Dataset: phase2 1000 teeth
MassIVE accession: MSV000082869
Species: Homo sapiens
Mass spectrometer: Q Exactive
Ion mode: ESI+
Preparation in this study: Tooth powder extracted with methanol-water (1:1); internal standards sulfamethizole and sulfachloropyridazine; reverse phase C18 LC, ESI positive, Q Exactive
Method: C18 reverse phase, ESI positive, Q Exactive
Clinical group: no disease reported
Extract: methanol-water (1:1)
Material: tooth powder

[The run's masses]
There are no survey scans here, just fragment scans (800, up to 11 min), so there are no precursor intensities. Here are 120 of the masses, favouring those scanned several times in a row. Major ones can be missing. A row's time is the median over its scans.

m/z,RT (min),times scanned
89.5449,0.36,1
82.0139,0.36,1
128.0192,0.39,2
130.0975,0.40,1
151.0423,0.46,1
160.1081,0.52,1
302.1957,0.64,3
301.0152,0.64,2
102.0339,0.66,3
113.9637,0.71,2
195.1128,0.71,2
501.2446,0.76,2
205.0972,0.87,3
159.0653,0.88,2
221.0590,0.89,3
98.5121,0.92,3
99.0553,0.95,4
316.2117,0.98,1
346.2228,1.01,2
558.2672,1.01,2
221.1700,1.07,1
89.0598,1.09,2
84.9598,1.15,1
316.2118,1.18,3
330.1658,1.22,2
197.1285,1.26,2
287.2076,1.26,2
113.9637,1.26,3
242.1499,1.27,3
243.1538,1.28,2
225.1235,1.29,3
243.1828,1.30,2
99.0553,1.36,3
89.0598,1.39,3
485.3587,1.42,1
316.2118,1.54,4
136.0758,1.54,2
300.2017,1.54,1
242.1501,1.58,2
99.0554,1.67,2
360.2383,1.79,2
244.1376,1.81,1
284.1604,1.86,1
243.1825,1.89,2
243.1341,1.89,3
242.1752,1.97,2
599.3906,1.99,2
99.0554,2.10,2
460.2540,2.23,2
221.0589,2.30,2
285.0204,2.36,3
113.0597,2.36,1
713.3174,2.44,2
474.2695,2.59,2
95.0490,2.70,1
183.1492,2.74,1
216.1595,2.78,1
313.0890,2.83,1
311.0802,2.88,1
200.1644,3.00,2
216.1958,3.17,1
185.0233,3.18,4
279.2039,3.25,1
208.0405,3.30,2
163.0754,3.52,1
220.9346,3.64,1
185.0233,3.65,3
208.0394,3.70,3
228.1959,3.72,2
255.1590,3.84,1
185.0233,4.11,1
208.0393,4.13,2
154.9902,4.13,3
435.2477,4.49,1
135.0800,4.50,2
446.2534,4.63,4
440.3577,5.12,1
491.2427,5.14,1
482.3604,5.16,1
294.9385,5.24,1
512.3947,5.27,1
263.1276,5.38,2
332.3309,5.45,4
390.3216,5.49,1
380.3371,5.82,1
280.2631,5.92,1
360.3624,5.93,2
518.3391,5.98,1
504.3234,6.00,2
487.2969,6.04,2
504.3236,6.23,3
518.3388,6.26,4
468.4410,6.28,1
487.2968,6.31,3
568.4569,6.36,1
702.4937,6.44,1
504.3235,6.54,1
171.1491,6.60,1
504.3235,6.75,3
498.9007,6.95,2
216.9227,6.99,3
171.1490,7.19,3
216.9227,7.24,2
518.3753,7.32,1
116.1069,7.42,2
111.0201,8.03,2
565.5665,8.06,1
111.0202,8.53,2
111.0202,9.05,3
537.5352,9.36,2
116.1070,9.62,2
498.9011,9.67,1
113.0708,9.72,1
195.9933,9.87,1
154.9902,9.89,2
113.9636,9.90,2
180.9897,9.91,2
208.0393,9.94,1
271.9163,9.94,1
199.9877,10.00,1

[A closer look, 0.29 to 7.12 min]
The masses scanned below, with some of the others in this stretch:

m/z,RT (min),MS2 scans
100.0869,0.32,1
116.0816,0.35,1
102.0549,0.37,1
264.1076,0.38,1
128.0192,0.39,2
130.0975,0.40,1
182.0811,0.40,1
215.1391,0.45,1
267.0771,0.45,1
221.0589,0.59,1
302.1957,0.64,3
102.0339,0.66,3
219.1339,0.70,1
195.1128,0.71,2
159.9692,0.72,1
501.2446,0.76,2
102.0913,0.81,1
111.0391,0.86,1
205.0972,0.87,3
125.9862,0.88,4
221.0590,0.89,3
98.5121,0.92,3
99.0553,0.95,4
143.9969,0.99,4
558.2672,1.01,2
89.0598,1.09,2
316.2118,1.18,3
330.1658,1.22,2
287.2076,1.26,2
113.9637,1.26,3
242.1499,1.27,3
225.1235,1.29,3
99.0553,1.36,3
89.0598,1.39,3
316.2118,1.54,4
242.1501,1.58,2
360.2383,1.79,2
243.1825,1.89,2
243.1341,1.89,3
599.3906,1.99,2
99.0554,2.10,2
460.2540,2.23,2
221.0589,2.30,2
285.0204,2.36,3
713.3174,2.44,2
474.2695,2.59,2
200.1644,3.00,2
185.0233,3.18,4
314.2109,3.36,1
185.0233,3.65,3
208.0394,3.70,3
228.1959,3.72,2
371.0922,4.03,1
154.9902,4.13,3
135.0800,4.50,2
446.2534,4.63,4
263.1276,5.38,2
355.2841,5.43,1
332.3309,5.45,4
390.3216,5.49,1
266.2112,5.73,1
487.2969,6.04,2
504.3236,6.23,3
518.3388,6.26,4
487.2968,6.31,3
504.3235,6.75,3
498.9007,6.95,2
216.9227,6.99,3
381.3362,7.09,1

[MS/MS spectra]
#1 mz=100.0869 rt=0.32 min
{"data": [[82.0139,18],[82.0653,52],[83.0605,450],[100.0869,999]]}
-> Ion C4H10N3+, likely [M+H]+ of C4H9N3; structure open.
Peaks:
  83.0605 C4H7N2+ loss of NH3
  100.0869 precursor

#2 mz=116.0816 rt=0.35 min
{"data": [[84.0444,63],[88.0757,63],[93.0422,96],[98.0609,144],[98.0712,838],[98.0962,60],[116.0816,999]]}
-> Ion C4H10N3O+, likely [M+H]+ of C4H9N3O; structure open.
Peaks:
  98.0712 C4H8N3+ loss of H2O
  116.0816 precursor

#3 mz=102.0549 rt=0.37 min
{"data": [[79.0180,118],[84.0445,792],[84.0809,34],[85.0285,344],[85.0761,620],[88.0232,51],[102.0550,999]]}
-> Ion C4H8NO2+, likely [M+H]+ of C4H7NO2; structure open.
Structure candidates, most likely first:
  4-aminobut-2-enoic acid, NCC=CC(=O)O as [M+H]+, p=8%
  .gamma.-Amino-.beta.-hydroxybutyric acid, NCC(O)CC(=O)O as [M+H-H2O]+, p=6%
  2-aminocyclopropane-1-carboxylic acid, NC1CC1C(=O)O as [M+H]+, p=4%
  something else, p=82%
Peaks:
  84.0445 C4H6NO+ loss of H2O
  85.0285 C4H5O2+ loss of NH3
  102.0550 precursor

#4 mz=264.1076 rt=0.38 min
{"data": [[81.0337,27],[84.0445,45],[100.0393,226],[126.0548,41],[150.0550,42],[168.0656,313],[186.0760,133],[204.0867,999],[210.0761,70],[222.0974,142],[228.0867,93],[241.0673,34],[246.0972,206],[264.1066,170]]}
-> Ion formula C10H18NO7+; adduct and structure open.
Peaks:
  84.0445 C4H6NO+
  100.0393 C4H6NO2+
  126.0548 C6H8NO2+
  150.0550 C8H8NO2+
  168.0656 C8H10NO3+
  186.0760 C8H12NO4+ loss of C2H6O3
  204.0867 C8H14NO5+ loss of C2H4O2
  210.0761 C10H12NO4+ loss of 3 H2O
  222.0974 C8H16NO6+ loss of C2H2O
  228.0867 C10H14NO5+ loss of 2 H2O
  246.0972 C10H16NO6+ loss of H2O
  264.1066 precursor

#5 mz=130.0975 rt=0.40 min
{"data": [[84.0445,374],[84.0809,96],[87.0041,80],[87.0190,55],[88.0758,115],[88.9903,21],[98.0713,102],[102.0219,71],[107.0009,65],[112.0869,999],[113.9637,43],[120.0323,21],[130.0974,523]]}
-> Ion formula C5H12N3O+; adduct and structure open.
Structure candidates for C5H11N3O [M+H]+, most likely first:
  2-hydroxypyrrolidine-1-carboximidamide, N=C(N)N1CCCC1O, p=6%
  4-guanidinobutanal, N=C(N)NCCCC=O, p=5%
  something else, p=89%
Peaks:
  84.0445 C4H6NO+ loss of CH6N2
  88.0758 C4H10NO+ loss of CH2N2
  98.0713 C4H8N3+ loss of CH4O
  112.0869 C5H10N3+ loss of H2O
  130.0974 precursor

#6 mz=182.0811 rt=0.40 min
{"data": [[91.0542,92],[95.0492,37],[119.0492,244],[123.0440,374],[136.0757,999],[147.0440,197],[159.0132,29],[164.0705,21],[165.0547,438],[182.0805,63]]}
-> Putatively Tyrosine (C9H11NO3, [M+H]+): NC(Cc1ccc(O)cc1)C(=O)O Stereochemistry is not determined.
Peaks:
  91.0542 C7H7+ loss of C2H5NO3
  95.0492 C6H7O+ loss of C3H5NO2
  119.0492 C8H7O+ loss of CH5NO2
  123.0440 C7H7O2+ loss of C2H5NO
  136.0757 C8H10NO+ loss of CH2O2
  147.0440 C9H7O2+ loss of H2O + NH3
  165.0547 C9H9O3+ loss of NH3
  182.0805 precursor

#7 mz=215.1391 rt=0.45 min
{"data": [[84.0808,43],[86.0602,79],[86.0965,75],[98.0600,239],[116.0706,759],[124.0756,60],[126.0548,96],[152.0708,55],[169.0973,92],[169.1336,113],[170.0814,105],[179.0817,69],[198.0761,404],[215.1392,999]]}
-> Ion C10H19N2O3+, likely [M+H]+ of C10H18N2O3; structure open.
Peaks:
  84.0808 C5H10N+
  86.0602 C4H8NO+
  86.0965 C5H12N+
  98.0600 C5H8NO+
  116.0706 C5H10NO2+ loss of C5H9NO
  124.0756 C7H10NO+ loss of C3H9NO2
  126.0548 C6H8NO2+ loss of C4H11NO
  152.0708 C8H10NO2+
  169.0973 C8H13N2O2+ loss of C2H6O
  169.1336 C9H17N2O+ loss of CH2O2
  170.0814 C8H12NO3+ loss of C2H7N
  215.1392 precursor

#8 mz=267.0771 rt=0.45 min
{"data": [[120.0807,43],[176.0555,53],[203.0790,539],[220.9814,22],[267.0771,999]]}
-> Ion C10H16N2NaO3S+, likely [M+Na]+ of C10H16N2O3S; structure open. This ion alone may not settle the call.
Peaks:
  120.0807 C8H10N+
  203.0790 C9H12N2NaO2+ loss of CH4OS
  267.0771 precursor

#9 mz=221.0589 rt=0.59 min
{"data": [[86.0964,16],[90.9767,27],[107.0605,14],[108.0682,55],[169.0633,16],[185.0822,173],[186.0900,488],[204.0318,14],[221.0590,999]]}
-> Tentative composition C10H10ClN4+.
Peaks:
  108.0682 C6H8N2+•
  185.0822 C10H9N4+ loss of HCl
  186.0900 C10H10N4+•
  221.0590 precursor

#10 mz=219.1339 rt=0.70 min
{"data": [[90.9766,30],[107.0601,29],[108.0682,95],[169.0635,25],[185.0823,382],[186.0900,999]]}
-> Ion formula C9H19N2O4+; adduct and structure open. This scan alone may not settle the call.

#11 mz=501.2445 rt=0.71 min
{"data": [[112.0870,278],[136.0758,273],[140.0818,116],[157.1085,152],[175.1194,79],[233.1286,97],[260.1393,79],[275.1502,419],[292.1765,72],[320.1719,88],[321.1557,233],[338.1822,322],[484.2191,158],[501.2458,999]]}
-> Likely Arg-Tyr-Tyr, NC(N)=NCCCC(N)C(=O)NC(Cc1ccc(O)cc1)C(=O)NC(Cc1ccc(O)cc1)C(=O)O or a close isomer (C24H32N6O6, [M+H]+).
Peaks:
  112.0870 C5H10N3+
  136.0758 C8H10NO+
  140.0818 C6H10N3O+
  157.1085 C6H13N4O+
  175.1194 C6H15N4O2+
  233.1286 C13H17N2O2+
  260.1393 C14H18N3O2+
  320.1719 C15H22N5O3+
  321.1557 C15H21N4O4+
  338.1822 C15H24N5O4+
  484.2191 C24H30N5O6+ loss of NH3
  501.2458 precursor

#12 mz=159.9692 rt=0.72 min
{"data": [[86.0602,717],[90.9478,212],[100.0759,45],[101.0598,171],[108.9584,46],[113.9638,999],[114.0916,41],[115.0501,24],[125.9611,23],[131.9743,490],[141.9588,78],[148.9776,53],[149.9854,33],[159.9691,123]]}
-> Likely inorganic or metal-containing ion.

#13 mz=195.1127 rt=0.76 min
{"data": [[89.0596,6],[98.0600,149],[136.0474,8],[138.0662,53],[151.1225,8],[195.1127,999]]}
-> Tentative composition C10H15N2O2+.
Peaks:
  98.0600 C5H8NO+ loss of C5H7NO
  151.1225 C9H15N2+ loss of CO2
  195.1127 precursor

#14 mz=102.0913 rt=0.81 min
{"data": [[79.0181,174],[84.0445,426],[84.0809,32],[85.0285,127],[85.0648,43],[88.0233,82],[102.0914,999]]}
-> Ion formula C5H12NO+; adduct and structure open.

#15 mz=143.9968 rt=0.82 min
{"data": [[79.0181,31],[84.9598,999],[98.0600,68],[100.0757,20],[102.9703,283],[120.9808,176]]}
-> Likely calcium adduct ion: CaC3H6NO3+.

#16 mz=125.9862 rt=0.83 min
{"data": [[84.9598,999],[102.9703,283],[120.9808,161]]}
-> Likely calcium adduct ion: CaC3H4NO2+.

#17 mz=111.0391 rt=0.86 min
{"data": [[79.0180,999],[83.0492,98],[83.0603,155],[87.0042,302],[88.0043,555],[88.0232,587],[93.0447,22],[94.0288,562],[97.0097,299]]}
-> No annotation.

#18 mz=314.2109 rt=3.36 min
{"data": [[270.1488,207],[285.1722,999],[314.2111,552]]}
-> Ion C20H28NO2+, likely [M+H]+ of C20H27NO2; structure open.
Peaks:
  270.1488 C17H20NO2+ loss of C3H8
  285.1722 C18H23NO2+•
  314.2111 precursor

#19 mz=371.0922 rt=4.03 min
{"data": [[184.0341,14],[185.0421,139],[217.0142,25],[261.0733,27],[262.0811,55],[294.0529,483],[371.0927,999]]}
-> Ion C24H19S2+, likely [M]+ of C24H19S2; structure open.
Structure candidates for C24H19S2 [M]+, most likely first:
  diphenyl-(4-phenylsulfanylphenyl)sulfanium, c1ccc(Sc2ccc([S+](c3ccccc3)c3ccccc3)cc2)cc1, p=45%
  something else, p=55%
Peaks:
  185.0421 C12H9S+
  217.0142 C12H9S2+
  261.0733 C18H13S+
  262.0811 C18H14S+•
  294.0529 C18H14S2+•
  371.0927 precursor

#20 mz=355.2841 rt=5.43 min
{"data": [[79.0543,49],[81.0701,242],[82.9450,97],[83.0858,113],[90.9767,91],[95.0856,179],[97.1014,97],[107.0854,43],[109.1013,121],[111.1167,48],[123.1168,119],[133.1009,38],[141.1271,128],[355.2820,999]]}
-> [M+H]+ of C21H38O4. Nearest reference: MG 18:2; the fit is partial. The chain is known only by its carbons and double bonds.
Peaks:
  79.0543 C6H7+
  81.0701 C6H9+
  83.0858 C6H11+
  95.0856 C7H11+
  97.1014 C7H13+
  107.0854 C8H11+
  109.1013 C8H13+
  111.1167 C8H15+
  123.1168 C9H15+
  133.1009 C10H13+
  355.2820 precursor

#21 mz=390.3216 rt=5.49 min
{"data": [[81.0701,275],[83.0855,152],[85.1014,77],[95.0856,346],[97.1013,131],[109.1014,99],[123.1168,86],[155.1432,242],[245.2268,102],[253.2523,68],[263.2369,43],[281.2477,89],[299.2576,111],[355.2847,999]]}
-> Likely the lipid MG 18:1;O (C21H40O5, [M+NH4]+).
Peaks:
  81.0701 C6H9+
  83.0855 C6H11+
  85.1014 C6H13+
  95.0856 C7H11+
  97.1013 C7H13+
  109.1014 C8H13+
  123.1168 C9H15+
  155.1432 C10H19O+
  245.2268 C18H29+
  253.2523 C17H33O+
  263.2369 C18H31O+
  281.2477 C18H33O2+
  299.2576 C18H35O3+ loss of C3H9NO2
  355.2847 C21H39O4+ loss of H2O + NH3

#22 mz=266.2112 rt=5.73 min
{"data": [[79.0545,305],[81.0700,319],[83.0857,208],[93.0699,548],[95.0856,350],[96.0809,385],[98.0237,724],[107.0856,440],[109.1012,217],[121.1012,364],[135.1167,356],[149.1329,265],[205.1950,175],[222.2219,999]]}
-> Ion formula C16H28NO2+; adduct and structure open.
Peaks:
  79.0545 C6H7+
  81.0700 C6H9+
  83.0857 C6H11+
  93.0699 C7H9+
  95.0856 C7H11+
  96.0809 C6H10N+
  98.0237 C4H4NO2+
  107.0856 C8H11+
  109.1012 C8H13+
  121.1012 C9H13+
  135.1167 C10H15+
  149.1329 C11H17+
  205.1950 C15H25+ loss of CH3NO2
  222.2219 C15H28N+ loss of CO2

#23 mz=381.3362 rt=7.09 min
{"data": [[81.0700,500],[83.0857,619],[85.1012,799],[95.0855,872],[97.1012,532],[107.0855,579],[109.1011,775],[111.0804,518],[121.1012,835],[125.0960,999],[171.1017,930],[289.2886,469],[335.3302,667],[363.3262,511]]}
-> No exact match. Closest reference: FA 22:1 ([M+H]+ 339.3258), shifted by +42.0106 (+C2H2O). So [M+H]+ of C24H44O3. The scaffold is a hypothesis.
Peaks:
  81.0700 C6H9+
  83.0857 C6H11+
  85.1012 C6H13+
  95.0855 C7H11+
  97.1012 C7H13+
  107.0855 C8H11+
  109.1011 C8H13+
  111.0804 C7H11O+
  121.1012 C9H13+
  125.0960 C8H13O+
  363.3262 C24H43O2+ loss of H2O

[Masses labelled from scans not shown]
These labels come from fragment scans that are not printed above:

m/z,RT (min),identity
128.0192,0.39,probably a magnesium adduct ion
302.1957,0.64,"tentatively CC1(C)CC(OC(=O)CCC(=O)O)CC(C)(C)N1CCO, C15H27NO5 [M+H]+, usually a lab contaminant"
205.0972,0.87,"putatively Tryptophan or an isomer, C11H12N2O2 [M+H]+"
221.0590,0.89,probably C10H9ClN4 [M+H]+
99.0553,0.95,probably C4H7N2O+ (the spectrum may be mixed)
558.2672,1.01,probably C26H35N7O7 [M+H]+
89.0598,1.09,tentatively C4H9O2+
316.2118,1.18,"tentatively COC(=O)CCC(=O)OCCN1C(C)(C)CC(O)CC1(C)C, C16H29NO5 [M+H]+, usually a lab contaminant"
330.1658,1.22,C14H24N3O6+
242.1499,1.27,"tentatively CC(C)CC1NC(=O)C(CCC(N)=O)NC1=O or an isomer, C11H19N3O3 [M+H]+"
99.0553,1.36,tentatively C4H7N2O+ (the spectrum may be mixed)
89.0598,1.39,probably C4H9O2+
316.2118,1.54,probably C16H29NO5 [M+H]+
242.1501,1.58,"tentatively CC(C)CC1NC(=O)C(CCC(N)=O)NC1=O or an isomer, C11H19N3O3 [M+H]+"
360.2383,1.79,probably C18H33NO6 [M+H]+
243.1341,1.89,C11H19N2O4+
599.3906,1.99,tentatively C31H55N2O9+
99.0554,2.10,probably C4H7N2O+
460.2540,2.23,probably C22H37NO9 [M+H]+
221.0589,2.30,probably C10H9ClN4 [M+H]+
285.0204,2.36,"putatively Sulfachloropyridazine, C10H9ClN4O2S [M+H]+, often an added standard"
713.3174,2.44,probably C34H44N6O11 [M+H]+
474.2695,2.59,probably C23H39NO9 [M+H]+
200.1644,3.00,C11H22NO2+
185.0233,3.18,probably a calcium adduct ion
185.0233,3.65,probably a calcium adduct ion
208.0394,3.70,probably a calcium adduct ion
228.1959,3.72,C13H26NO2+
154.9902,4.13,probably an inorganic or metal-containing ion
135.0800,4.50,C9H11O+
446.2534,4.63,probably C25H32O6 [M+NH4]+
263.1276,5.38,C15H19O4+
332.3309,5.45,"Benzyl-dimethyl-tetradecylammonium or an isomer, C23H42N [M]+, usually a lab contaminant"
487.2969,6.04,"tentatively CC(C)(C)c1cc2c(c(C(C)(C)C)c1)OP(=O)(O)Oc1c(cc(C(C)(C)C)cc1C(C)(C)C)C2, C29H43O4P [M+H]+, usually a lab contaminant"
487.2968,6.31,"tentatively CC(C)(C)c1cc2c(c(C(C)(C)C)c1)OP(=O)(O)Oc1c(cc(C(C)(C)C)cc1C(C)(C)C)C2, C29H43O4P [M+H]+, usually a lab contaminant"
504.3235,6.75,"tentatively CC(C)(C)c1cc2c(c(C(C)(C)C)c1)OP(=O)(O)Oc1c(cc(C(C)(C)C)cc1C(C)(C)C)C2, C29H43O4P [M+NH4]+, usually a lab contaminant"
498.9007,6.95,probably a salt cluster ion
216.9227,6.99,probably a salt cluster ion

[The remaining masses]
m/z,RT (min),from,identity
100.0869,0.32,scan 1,probably C4H9N3 [M+H]+
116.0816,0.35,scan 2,probably C4H9N3O [M+H]+
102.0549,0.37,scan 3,probably C4H7NO2 [M+H]+
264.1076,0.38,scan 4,C10H18NO7+
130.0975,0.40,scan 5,C5H12N3O+
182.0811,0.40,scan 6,"putatively Tyrosine, C9H11NO3 [M+H]+"
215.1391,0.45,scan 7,probably C10H18N2O3 [M+H]+
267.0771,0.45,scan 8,probably C10H16N2O3S [M+Na]+
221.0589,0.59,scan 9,tentatively C10H10ClN4+
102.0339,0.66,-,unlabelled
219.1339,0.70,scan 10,probably C9H19N2O4+
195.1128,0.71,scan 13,tentatively C10H15N2O2+
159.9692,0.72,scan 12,probably an inorganic or metal-containing ion
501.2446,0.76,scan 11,"likely Arg-Tyr-Tyr or an isomer, C24H32N6O6 [M+H]+"
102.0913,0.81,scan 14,probably C5H12NO+
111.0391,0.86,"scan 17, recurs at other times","unlabelled (perhaps background, or a peak's tail)"
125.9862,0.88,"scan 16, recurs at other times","probably a calcium adduct ion (perhaps background, or a peak's tail)"
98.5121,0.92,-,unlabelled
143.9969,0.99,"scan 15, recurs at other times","probably a calcium adduct ion (perhaps background, or a peak's tail)"
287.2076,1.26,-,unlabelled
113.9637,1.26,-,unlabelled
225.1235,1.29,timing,probably [M+H-NH3]+ of the molecule that gives 242.1499 (tentatively CC(C)CC1NC(=O)C(CCC(N)=O)NC1=O or an isomer)
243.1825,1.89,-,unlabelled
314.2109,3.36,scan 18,probably C20H27NO2 [M+H]+
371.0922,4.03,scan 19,probably C24H19S2 [M]+
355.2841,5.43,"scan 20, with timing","tentatively MG 18:2 or an isomer, C21H38O4 [M+H]+, though it may just be [M+H-H2O]+ of the molecule that gives 390.3216 (likely MG 18:1;O)"
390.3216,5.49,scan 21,"likely MG 18:1;O, C21H40O5 [M+NH4]+"
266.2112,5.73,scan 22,C16H28NO2+
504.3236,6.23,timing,"probably [M+NH4]+ of the molecule that gives 487.2968 (C29H43O4P), usually a lab contaminant"
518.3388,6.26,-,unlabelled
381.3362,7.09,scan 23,probably C24H44O3 [M+H]+

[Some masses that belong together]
- At 1.27 min, 2 masses probably come from one molecule, tentatively CC(C)CC1NC(=O)C(CCC(N)=O)NC1=O or an isomer (C11H19N3O3): 242.1499 [M+H]+ and 225.1235 [M+H-NH3]+.
- At 6.31 min, 2 masses probably come from one molecule, tentatively CC(C)(C)c1cc2c(c(C(C)(C)C)c1)OP(=O)(O)Oc1c(cc(C(C)(C)C)cc1C(C)(C)C)C2 (C29H43O4P), usually a lab contaminant: 487.2968 [M+H]+ and 504.3236 [M+NH4]+.